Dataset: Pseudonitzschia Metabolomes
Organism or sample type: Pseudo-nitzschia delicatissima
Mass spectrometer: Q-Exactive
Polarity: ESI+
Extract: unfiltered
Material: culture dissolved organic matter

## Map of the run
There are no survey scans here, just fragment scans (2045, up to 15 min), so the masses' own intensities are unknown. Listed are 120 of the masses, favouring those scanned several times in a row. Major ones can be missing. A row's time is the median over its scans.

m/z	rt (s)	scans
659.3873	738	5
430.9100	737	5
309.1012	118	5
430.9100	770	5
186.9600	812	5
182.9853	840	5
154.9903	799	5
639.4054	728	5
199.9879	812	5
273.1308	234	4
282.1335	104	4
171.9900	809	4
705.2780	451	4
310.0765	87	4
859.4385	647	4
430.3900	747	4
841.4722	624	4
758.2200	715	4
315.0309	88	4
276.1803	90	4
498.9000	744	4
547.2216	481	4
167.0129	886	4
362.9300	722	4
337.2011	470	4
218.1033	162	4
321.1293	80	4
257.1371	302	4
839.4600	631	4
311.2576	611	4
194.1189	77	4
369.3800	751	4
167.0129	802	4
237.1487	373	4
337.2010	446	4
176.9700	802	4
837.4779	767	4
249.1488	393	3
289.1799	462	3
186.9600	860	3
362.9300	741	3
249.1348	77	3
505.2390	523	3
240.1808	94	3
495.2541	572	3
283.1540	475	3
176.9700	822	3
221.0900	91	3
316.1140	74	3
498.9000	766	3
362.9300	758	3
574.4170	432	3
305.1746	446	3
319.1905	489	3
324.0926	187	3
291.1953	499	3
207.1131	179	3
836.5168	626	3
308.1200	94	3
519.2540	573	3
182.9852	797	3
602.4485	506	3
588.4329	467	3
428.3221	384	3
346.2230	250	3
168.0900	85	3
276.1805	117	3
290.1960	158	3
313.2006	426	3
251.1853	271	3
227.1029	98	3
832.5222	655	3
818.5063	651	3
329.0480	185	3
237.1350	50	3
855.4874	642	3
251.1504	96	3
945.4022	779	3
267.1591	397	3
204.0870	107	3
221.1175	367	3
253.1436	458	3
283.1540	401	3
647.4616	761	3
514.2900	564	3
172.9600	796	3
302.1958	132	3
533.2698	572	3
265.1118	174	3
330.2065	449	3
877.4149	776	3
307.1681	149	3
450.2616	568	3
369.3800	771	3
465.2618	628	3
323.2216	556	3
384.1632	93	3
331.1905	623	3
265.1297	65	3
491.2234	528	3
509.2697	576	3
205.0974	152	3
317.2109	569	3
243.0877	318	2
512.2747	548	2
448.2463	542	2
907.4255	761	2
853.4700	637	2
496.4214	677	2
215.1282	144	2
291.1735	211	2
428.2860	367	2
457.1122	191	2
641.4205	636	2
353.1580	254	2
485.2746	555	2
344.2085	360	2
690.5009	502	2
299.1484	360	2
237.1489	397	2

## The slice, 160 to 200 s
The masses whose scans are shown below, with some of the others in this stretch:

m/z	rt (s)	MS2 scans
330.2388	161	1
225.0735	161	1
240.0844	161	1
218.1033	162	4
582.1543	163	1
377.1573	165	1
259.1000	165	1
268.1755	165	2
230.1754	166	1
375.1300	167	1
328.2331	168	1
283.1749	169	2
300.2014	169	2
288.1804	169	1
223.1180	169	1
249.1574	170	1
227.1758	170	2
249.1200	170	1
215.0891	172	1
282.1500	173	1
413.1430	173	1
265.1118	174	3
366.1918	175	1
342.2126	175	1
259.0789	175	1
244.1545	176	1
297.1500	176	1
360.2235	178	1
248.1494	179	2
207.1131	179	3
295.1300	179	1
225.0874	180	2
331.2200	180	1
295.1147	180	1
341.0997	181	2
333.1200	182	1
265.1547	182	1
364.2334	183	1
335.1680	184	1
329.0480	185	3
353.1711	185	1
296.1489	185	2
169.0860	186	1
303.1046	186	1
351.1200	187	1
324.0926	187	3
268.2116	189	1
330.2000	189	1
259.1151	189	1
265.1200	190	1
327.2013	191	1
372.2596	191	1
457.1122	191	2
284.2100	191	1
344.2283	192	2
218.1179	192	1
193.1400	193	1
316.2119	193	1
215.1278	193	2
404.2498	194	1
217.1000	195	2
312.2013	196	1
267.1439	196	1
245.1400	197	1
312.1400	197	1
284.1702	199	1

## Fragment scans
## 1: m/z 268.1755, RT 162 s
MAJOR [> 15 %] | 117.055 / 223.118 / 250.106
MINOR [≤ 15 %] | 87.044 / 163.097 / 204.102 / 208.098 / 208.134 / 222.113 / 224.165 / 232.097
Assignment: C11H26NO6+; most likely C11H22O6 as [M+NH4]+. No structure assigned. (p = 0.93).
Possible structures for C11H22O6 [M+NH4]+ (probability): methyl 2-[2-[2-(2-ethoxyethoxy)ethoxy]ethoxy]acetate, CCOCCOCCOCCOCC(=O)OC, p=11%; none of these, p=89%
Fragment ions: 223.118 C9H19O6+ (C2H7N lost); 163.097 C7H15O4+; 117.055 C5H9O3+; 87.044 C4H7O2+

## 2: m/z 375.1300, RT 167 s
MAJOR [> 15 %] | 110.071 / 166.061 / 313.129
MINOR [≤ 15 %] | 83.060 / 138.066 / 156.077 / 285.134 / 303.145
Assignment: C17H19N4O6+; most likely C17H18N4O6 as [M+H]+. No structure assigned. (p = 0.97).
Possible structures for C17H18N4O6 [M+H]+ (probability): O=C(O)C(=O)NC(Cc1cnc[nH]1)C(=O)NC(Cc1ccccc1)C(=O)O (in silico), p=11%; none of these, p=89%
Fragment ions: 313.129 C16H17N4O3+ (CH2O3 lost); 303.145 C15H19N4O3+ (C2O3 lost); 285.134 C15H17N4O2+ (C2H2O4 lost); 166.061 C7H8N3O2+; 156.077 C6H10N3O2+; 138.066 C6H8N3O+; 110.071 C5H8N3+; 83.060 C4H7N2+

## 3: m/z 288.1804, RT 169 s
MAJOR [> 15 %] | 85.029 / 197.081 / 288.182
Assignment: [M+H]+ of CAR 7:1;O, C14H25NO5 (rule-based lipid annotation).
Fragment ions: 288.182 precursor; 85.029 C4H5O2+

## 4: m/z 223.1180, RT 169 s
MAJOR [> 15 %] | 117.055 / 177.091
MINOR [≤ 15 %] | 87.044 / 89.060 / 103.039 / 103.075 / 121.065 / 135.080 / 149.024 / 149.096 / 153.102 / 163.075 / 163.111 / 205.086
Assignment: C9H19O6+; most likely C9H18O6 as [M+H]+. No structure assigned. (p = 0.95).
Fragment ions: 121.065 C8H9O+; 117.055 C5H9O3+; 103.075 C5H11O2+; 103.039 C4H7O3+; 89.060 C4H9O2+; 87.044 C4H7O2+

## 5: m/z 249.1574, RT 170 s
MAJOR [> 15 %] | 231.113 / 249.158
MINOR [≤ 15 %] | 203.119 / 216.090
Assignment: The ion is C12H22N2NaO2+. This ion alone may not settle the call.

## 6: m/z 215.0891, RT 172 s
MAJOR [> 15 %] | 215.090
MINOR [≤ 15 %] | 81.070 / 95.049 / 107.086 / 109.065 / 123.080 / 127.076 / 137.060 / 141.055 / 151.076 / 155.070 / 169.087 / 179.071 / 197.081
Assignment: Ion formula probably C8H16NaO5+. This spectrum alone may not be enough to confirm it. (p = 0.74).
Fragment ions: 215.090 precursor; 155.070 C8H11O3+; 141.055 C7H9O3+; 137.060 C8H9O2+; 127.076 C7H11O2+; 123.080 C8H11O+; 109.065 C7H9O+; 107.086 C8H11+; 95.049 C6H7O+; 81.070 C6H9+

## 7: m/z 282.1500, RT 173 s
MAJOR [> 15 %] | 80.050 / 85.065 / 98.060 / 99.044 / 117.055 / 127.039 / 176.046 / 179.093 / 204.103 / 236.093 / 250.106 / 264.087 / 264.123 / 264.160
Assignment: Losses from the precursor: C6H6 to 204.103. Small ions: 117.055 C5H9O3+, 99.044 C5H7O2+, 98.060 C5H8NO+, 85.065 C5H9O+, 80.050 C5H6N+.

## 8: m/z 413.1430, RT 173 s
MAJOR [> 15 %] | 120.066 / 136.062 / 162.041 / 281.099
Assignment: C15H20N6O8, seen as [M+H]+. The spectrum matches N6-Threonylcarbamoyladenosine, CC(O)C(NC(=O)Nc1ncnc2c1ncn2C1OC(CO)C(O)C1O)C(=O)O (MSI level 2). Stereochemistry is not determined.
Fragment ions: 281.099 C10H13N6O4+ (piece *n1cnc2c(NC(=O)NC(C(=O)O)C(C)O)ncnc21); 162.041 C6H4N5O+; 136.062 C5H6N5+ protonated adenine; 120.066 C4H10NO3+ (piece *NC(C(=O)O)C(C)O)

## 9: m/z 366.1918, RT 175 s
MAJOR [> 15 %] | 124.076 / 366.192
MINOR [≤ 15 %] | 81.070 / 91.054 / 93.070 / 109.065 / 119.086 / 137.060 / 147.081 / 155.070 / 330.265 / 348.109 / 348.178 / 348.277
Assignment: Ion formula probably C19H28NO6+. (p = 0.65).
Fragment ions: 366.192 precursor; 155.070 C8H11O3+; 147.081 C10H11O+; 137.060 C8H9O2+; 124.076 C7H10NO+; 119.086 C9H11+; 109.065 C7H9O+; 93.070 C7H9+; 91.054 C7H7+; 81.070 C6H9+

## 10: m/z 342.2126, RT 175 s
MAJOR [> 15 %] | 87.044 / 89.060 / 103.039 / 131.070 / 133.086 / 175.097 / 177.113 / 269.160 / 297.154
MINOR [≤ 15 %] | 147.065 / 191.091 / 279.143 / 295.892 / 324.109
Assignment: [M+NH4]+ of C14H28O8; a weak lead is CCOC(=O)COCCOCCOCCOCCOCCO or something close to it. (p = 0.51).
Possible structures for C14H28O8 [M+NH4]+ (probability): CCOC(=O)COCCOCCOCCOCCOCCO, p=42%; none of these, p=58%
Fragment ions: 297.154 C12H25O8+ (C2H7N lost); 269.160 C11H25O7+ (C3H7NO lost); 177.113 C8H17O4+; 175.097 C8H15O4+; 147.065 C6H11O4+; 133.086 C6H13O3+; 131.070 C6H11O3+; 103.039 C4H7O3+; 89.060 C4H9O2+; 87.044 C4H7O2+

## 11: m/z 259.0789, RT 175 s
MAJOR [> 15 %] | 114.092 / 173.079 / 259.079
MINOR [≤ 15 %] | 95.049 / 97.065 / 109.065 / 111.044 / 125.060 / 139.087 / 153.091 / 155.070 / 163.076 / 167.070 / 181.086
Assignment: Ion formula probably C9H16NaO7+. This ion alone may not settle the call. (p = 0.60).
Fragment ions: 259.079 precursor; 173.079 C6H14NaO4+ (C3H2O3 lost); 167.070 C9H11O3+; 155.070 C8H11O3+; 125.060 C7H9O2+; 111.044 C6H7O2+; 109.065 C7H9O+; 97.065 C6H9O+; 95.049 C6H7O+

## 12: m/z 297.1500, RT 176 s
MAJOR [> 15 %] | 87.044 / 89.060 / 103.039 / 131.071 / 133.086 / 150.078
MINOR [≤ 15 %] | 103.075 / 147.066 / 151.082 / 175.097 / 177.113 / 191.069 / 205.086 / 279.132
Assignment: Reads as magnesium adduct ion (MgC10H24N3O4Na+). (p = 0.57)

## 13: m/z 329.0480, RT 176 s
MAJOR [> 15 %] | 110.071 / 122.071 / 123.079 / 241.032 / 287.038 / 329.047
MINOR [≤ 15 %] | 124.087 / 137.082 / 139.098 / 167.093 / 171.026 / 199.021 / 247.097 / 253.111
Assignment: C11H14NaO10+; most likely C11H14O10 as [M+Na]+. No structure assigned. This ion alone may not settle the call. (p = 0.87).
Fragment ions: 329.047 precursor; 287.038 C9H12NaO9+ (C2H2O lost); 241.032 C8H10NaO7+ (C3H4O3 lost); 199.021 C6H8NaO6+; 171.026 C5H8NaO5+

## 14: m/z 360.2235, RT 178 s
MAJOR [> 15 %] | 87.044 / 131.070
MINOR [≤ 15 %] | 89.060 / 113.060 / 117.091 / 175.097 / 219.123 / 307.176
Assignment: Ion formula probably C14H34NO9+. This ion alone may not settle the call. (p = 0.82).
Fragment ions: 307.176 C14H27O7+ (2 H2O + NH3 lost); 175.097 C8H15O4+; 131.070 C6H11O3+; 117.091 C6H13O2+; 113.060 C6H9O2+; 89.060 C4H9O2+; 87.044 C4H7O2+

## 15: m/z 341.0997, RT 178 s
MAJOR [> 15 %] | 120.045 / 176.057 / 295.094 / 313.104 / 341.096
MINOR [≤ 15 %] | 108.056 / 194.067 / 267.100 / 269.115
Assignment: [M+H]+ of C15H12N6O4; best candidate, uncertain: Nc1nc2ncc(CN(C=O)c3ccc(C(=O)O)cc3)nc2c(=O)[nH]1. (p = 0.56).
Possible structures for C15H12N6O4 [M+H]+ (probability): Nc1nc2ncc(CN(C=O)c3ccc(C(=O)O)cc3)nc2c(=O)[nH]1, p=56%; Nc1nc2ncc(CNc3ccc(C(=O)C(=O)O)cc3)nc2c(=O)[nH]1, p=5%; none of these, p=39%
Fragment ions: 313.104 C14H13N6O3+ (CO lost); 295.094 C14H11N6O2+ (CH2O2 lost); 269.115 C13H13N6O+ (C2O3 lost); 267.100 C13H11N6O+ (C2H2O3 lost); 194.067 C7H8N5O2+; 176.057 C7H6N5O+; 120.045 C7H6NO+; 108.056 C5H6N3+

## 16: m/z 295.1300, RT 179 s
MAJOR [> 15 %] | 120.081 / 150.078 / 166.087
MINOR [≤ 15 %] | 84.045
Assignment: [M+H]+ of C14H18N2O5, probably Glutamylphenylalanine, NC(CCC(=O)NC(Cc1ccccc1)C(=O)O)C(=O)O.

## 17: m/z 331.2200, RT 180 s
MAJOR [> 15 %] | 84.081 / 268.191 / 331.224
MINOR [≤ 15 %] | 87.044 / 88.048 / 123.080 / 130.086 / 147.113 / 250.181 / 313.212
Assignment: Small ions: 147.113 C6H15N2O2+, 130.086 C6H12NO2+, 87.044 C4H7O2+, 84.081 C5H10N+. Often a marker: 84.081 (lysine or pipecolate immonium); isomers are possible.

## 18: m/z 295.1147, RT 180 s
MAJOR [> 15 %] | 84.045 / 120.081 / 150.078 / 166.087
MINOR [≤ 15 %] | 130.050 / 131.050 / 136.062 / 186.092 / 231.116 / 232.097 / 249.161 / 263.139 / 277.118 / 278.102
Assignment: C11H15N6O4+; most likely C11H14N6O4 as [M+H]+. No structure assigned. This scan alone may not settle the call. (p = 0.86).
Possible structures for C11H14N6O4 [M+H]+ (probability): COC(=O)C(NC(=O)Nc1ncnc2nc[nH]c12)C(C)O (in silico), p=17%; none of these, p=83%
Fragment ions: 150.078 C6H8N5+; 136.062 C5H6N5+; 130.050 C5H8NO3+; 120.081 C8H10N+; 84.045 C4H6NO+

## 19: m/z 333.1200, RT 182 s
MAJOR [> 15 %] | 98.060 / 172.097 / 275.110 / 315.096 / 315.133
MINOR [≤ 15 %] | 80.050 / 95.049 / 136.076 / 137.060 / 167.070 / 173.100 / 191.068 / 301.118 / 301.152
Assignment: Small ions: 172.097 C8H14NO3+, 136.076 C8H10NO+, 98.060 C5H8NO+, 95.049 C6H7O+, 80.050 C5H6N+.

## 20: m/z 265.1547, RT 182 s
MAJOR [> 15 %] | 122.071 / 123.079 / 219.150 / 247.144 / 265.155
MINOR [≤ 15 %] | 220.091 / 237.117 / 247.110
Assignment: Ion formula probably C14H21N2O3+. (p = 0.69).
Fragment ions: 265.155 precursor; 247.144 C14H19N2O2+ (H2O lost); 219.150 C13H19N2O+ (CH2O2 lost)

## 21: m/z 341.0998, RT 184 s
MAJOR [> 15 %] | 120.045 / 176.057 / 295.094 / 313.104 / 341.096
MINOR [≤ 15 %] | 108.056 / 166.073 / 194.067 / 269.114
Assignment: [M+H]+ of C15H12N6O4; best candidate, uncertain: Nc1nc2ncc(CN(C=O)c3ccc(C(=O)O)cc3)nc2c(=O)[nH]1. (p = 0.55).
Possible structures for C15H12N6O4 [M+H]+ (probability): Nc1nc2ncc(CN(C=O)c3ccc(C(=O)O)cc3)nc2c(=O)[nH]1, p=55%; Nc1nc2ncc(CNc3ccc(C(=O)C(=O)O)cc3)nc2c(=O)[nH]1, p=5%; none of these, p=40%
Fragment ions: 341.096 precursor; 313.104 C14H13N6O3+ (CO lost); 295.094 C14H11N6O2+ (CH2O2 lost); 269.114 C13H13N6O+ (C2O3 lost); 194.067 C7H8N5O2+; 176.057 C7H6N5O+; 166.073 C6H8N5O+; 120.045 C7H6NO+; 108.056 C5H6N3+

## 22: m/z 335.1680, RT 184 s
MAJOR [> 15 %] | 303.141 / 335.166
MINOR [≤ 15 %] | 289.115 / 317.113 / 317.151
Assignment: Candidate ion formulas, none certain: C19H27O3S+, score 0.18. Losses from the precursor: CH4O to 303.141.

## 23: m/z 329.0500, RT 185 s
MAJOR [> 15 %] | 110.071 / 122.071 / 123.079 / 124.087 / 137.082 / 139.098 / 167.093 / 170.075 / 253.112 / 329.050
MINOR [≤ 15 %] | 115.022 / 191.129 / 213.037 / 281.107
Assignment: Small ions: 124.087 C6H10N3+, 122.071 C6H8N3+, 110.071 C5H8N3+. Often a marker: 110.071 (histidine immonium); isomers are possible.

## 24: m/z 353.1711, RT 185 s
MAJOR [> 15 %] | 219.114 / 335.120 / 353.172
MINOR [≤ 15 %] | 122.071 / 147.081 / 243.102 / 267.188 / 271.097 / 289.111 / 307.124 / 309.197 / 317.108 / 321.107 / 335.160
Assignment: Ion formula probably C17H25N2O6+. This scan alone may not settle the call.

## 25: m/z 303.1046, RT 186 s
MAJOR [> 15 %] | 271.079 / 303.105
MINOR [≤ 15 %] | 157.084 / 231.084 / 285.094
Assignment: Candidate ion formulas, none certain: C11H20NaO8+, score 0.44. Losses from the precursor: CH4O to 271.079.

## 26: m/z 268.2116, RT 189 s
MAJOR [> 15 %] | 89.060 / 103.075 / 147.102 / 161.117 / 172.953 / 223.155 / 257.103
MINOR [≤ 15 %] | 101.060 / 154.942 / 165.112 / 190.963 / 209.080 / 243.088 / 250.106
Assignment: C12H30NO5+; most likely C12H26O5 as [M+NH4]+. No structure assigned. (p = 0.85).
Fragment ions: 223.155 C10H23O5+ (C2H7N lost); 165.112 C7H17O4+; 147.102 C7H15O3+; 103.075 C5H11O2+; 101.060 C5H9O2+; 89.060 C4H9O2+

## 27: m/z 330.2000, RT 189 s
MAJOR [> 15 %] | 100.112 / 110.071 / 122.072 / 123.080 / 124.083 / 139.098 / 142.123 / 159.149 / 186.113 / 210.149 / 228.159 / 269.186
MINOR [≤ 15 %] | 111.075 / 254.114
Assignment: Small ions: 159.149 C8H19N2O+, 142.123 C8H16NO+, 139.098 C6H11N4+, 123.080 C8H11O+, 122.072 C6H8N3+, 110.071 C5H8N3+, 100.112 C6H14N+. Often a marker: 110.071 (histidine immonium); isomers are possible.

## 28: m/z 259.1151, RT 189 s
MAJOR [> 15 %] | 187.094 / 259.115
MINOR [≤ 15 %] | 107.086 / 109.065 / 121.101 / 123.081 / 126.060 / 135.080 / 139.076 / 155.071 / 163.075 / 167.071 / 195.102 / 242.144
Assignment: Ion formula probably C10H20NaO6+. This ion alone may not settle the call. (p = 0.86).
Fragment ions: 259.115 precursor; 187.094 C7H16NaO4+ (C3H4O2 lost); 167.071 C9H11O3+; 163.075 C10H11O2+; 155.071 C8H11O3+; 139.076 C8H11O2+; 135.080 C9H11O+; 123.081 C8H11O+; 121.101 C9H13+; 109.065 C7H9O+; 107.086 C8H11+

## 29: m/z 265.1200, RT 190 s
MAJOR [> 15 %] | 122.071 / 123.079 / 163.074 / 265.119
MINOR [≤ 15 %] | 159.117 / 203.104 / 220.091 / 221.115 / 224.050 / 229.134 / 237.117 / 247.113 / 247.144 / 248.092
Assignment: Candidate ion formulas, none certain: C14H13N6+, score 0.13. Small ions: 159.117 C12H15+, 122.071 C6H8N3+.

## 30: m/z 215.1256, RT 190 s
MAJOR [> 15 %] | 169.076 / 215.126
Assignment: The ion is C9H20NaO4+. This ion alone may not settle the call.

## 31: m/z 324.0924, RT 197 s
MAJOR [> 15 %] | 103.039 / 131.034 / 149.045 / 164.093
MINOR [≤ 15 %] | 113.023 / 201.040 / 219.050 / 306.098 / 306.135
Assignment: This mass peaks at the same time as that of scan 13, and the two masses fit one molecule, C11H14O10, as [M+Na]+ there and [M+NH4]+ here. The ion is then C11H18NO10+.
Possible structures for C11H14O10 [M+NH4]+ (probability): COC(=O)CC(OC(=O)CC(OC(C)=O)C(=O)O)C(=O)O (in silico), p=4%; COC(=O)C(CC(=O)O)OC(=O)CC(OC(C)=O)C(=O)O (in silico), p=4%; COC(=O)CC(OC(=O)C(CC(=O)O)OC(C)=O)C(=O)O (in silico), p=4%; none of these, p=88%
Fragment ions: 219.050 C8H11O7+; 201.040 C8H9O6+; 149.045 C5H9O5+; 131.034 C5H7O4+; 113.023 C5H5O3+; 103.039 C4H7O3+

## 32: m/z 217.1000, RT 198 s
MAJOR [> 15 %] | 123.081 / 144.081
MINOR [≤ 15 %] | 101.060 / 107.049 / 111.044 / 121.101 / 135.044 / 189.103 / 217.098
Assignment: Ion formula probably C12H13N2O2+. (p = 0.85).
Fragment ions: 217.098 precursor; 189.103 C11H13N2O+ (CO lost); 144.081 C10H10N+ (C2H3NO2 lost); 135.044 C8H7O2+ (C4H6N2 lost); 123.081 C8H11O+ (C4H2N2O lost); 121.101 C9H13+ (C3N2O2 lost); 111.044 C6H7O2+; 107.049 C7H7O+; 101.060 C5H9O2+

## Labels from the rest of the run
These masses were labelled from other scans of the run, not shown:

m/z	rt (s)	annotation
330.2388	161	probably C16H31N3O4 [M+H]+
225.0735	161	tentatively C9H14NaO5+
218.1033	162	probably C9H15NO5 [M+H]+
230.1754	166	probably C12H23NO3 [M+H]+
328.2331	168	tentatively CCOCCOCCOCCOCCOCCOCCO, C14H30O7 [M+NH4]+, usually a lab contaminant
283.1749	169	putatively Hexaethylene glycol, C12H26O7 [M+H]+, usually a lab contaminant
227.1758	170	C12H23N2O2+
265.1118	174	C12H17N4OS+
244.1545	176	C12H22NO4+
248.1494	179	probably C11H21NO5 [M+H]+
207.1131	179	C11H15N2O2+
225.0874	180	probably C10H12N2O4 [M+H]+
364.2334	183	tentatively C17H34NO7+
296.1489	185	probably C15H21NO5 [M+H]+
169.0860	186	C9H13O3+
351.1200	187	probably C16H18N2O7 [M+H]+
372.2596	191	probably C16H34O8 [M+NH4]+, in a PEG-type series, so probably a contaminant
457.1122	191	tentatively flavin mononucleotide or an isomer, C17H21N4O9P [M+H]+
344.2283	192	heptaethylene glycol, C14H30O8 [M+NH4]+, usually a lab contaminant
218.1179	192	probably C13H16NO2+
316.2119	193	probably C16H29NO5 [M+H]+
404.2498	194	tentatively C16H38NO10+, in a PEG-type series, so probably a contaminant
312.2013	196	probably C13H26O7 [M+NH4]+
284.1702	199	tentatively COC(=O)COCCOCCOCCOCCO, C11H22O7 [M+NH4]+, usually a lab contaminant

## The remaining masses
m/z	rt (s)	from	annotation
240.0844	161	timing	probably [M+Na]+ of the molecule that gives 218.1033 (C9H15NO5)
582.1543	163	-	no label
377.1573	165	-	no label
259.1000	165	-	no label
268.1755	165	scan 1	probably C11H22O6 [M+NH4]+
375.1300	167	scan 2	probably C17H18N4O6 [M+H]+
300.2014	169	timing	probably [M+NH4]+ of the molecule that gives 283.1749 (putatively Hexaethylene glycol), usually a lab contaminant
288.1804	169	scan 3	CAR 7:1;O, C14H25NO5 [M+H]+
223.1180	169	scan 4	probably C9H18O6 [M+H]+
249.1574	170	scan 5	probably C12H22N2NaO2+
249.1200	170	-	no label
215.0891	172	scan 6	tentatively C8H16NaO5+
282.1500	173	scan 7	no label
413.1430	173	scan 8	putatively N6-Threonylcarbamoyladenosine, C15H20N6O8 [M+H]+
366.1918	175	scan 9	tentatively C19H28NO6+
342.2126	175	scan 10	tentatively CCOC(=O)COCCOCCOCCOCCOCCO or an isomer, C14H28O8 [M+NH4]+, usually a lab contaminant
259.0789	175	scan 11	tentatively C9H16NaO7+
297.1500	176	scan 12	probably a magnesium adduct ion
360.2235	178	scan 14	tentatively C14H34NO9+, in a PEG-type series, so probably a contaminant
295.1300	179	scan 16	likely Glutamylphenylalanine, C14H18N2O5 [M+H]+
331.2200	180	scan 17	no label
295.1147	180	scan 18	probably C11H14N6O4 [M+H]+
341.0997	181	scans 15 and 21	tentatively Nc1nc2ncc(CN(C=O)c3ccc(C(=O)O)cc3)nc2c(=O)[nH]1, C15H12N6O4 [M+H]+
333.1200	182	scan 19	no label
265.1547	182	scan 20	tentatively C14H21N2O3+
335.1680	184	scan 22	no label
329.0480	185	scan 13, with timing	probably [M+Na]+ of the molecule that gives 324.0926 (C11H14O10)
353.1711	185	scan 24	tentatively C17H25N2O6+
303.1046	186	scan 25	no label
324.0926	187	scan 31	probably C11H14O10 [M+NH4]+
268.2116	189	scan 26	probably C12H26O5 [M+NH4]+
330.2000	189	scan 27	no label
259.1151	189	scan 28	tentatively C10H20NaO6+
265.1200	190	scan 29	no label
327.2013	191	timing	probably [M+H]+ of the molecule that gives 344.2283 (heptaethylene glycol), usually a lab contaminant
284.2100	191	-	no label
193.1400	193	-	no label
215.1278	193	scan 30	probably C9H20NaO4+
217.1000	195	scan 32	tentatively C12H13N2O2+
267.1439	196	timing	probably [M+H]+ of the molecule that gives 284.1702 (tentatively COC(=O)COCCOCCOCCOCCO), usually a lab contaminant
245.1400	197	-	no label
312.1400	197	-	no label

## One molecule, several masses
- At 162 s, 2 masses probably come from one molecule, C9H15NO5: 218.1033 [M+H]+ and 240.0844 [M+Na]+.
- At 169 s, 2 masses probably come from one molecule, putatively Hexaethylene glycol (C12H26O7), usually a lab contaminant: 283.1749 [M+H]+ and 300.2014 [M+NH4]+.
- At 187 s, 2 masses probably come from one molecule, C11H14O10: 324.0926 [M+NH4]+ and 329.0480 [M+Na]+.
- At 192 s, 2 masses probably come from one molecule, heptaethylene glycol (C14H30O8), usually a lab contaminant: 344.2283 [M+NH4]+ and 327.2013 [M+H]+.
- At 199 s, 2 masses probably come from one molecule, tentatively COC(=O)COCCOCCOCCOCCO (C11H22O7), usually a lab contaminant: 284.1702 [M+NH4]+ and 267.1439 [M+H]+.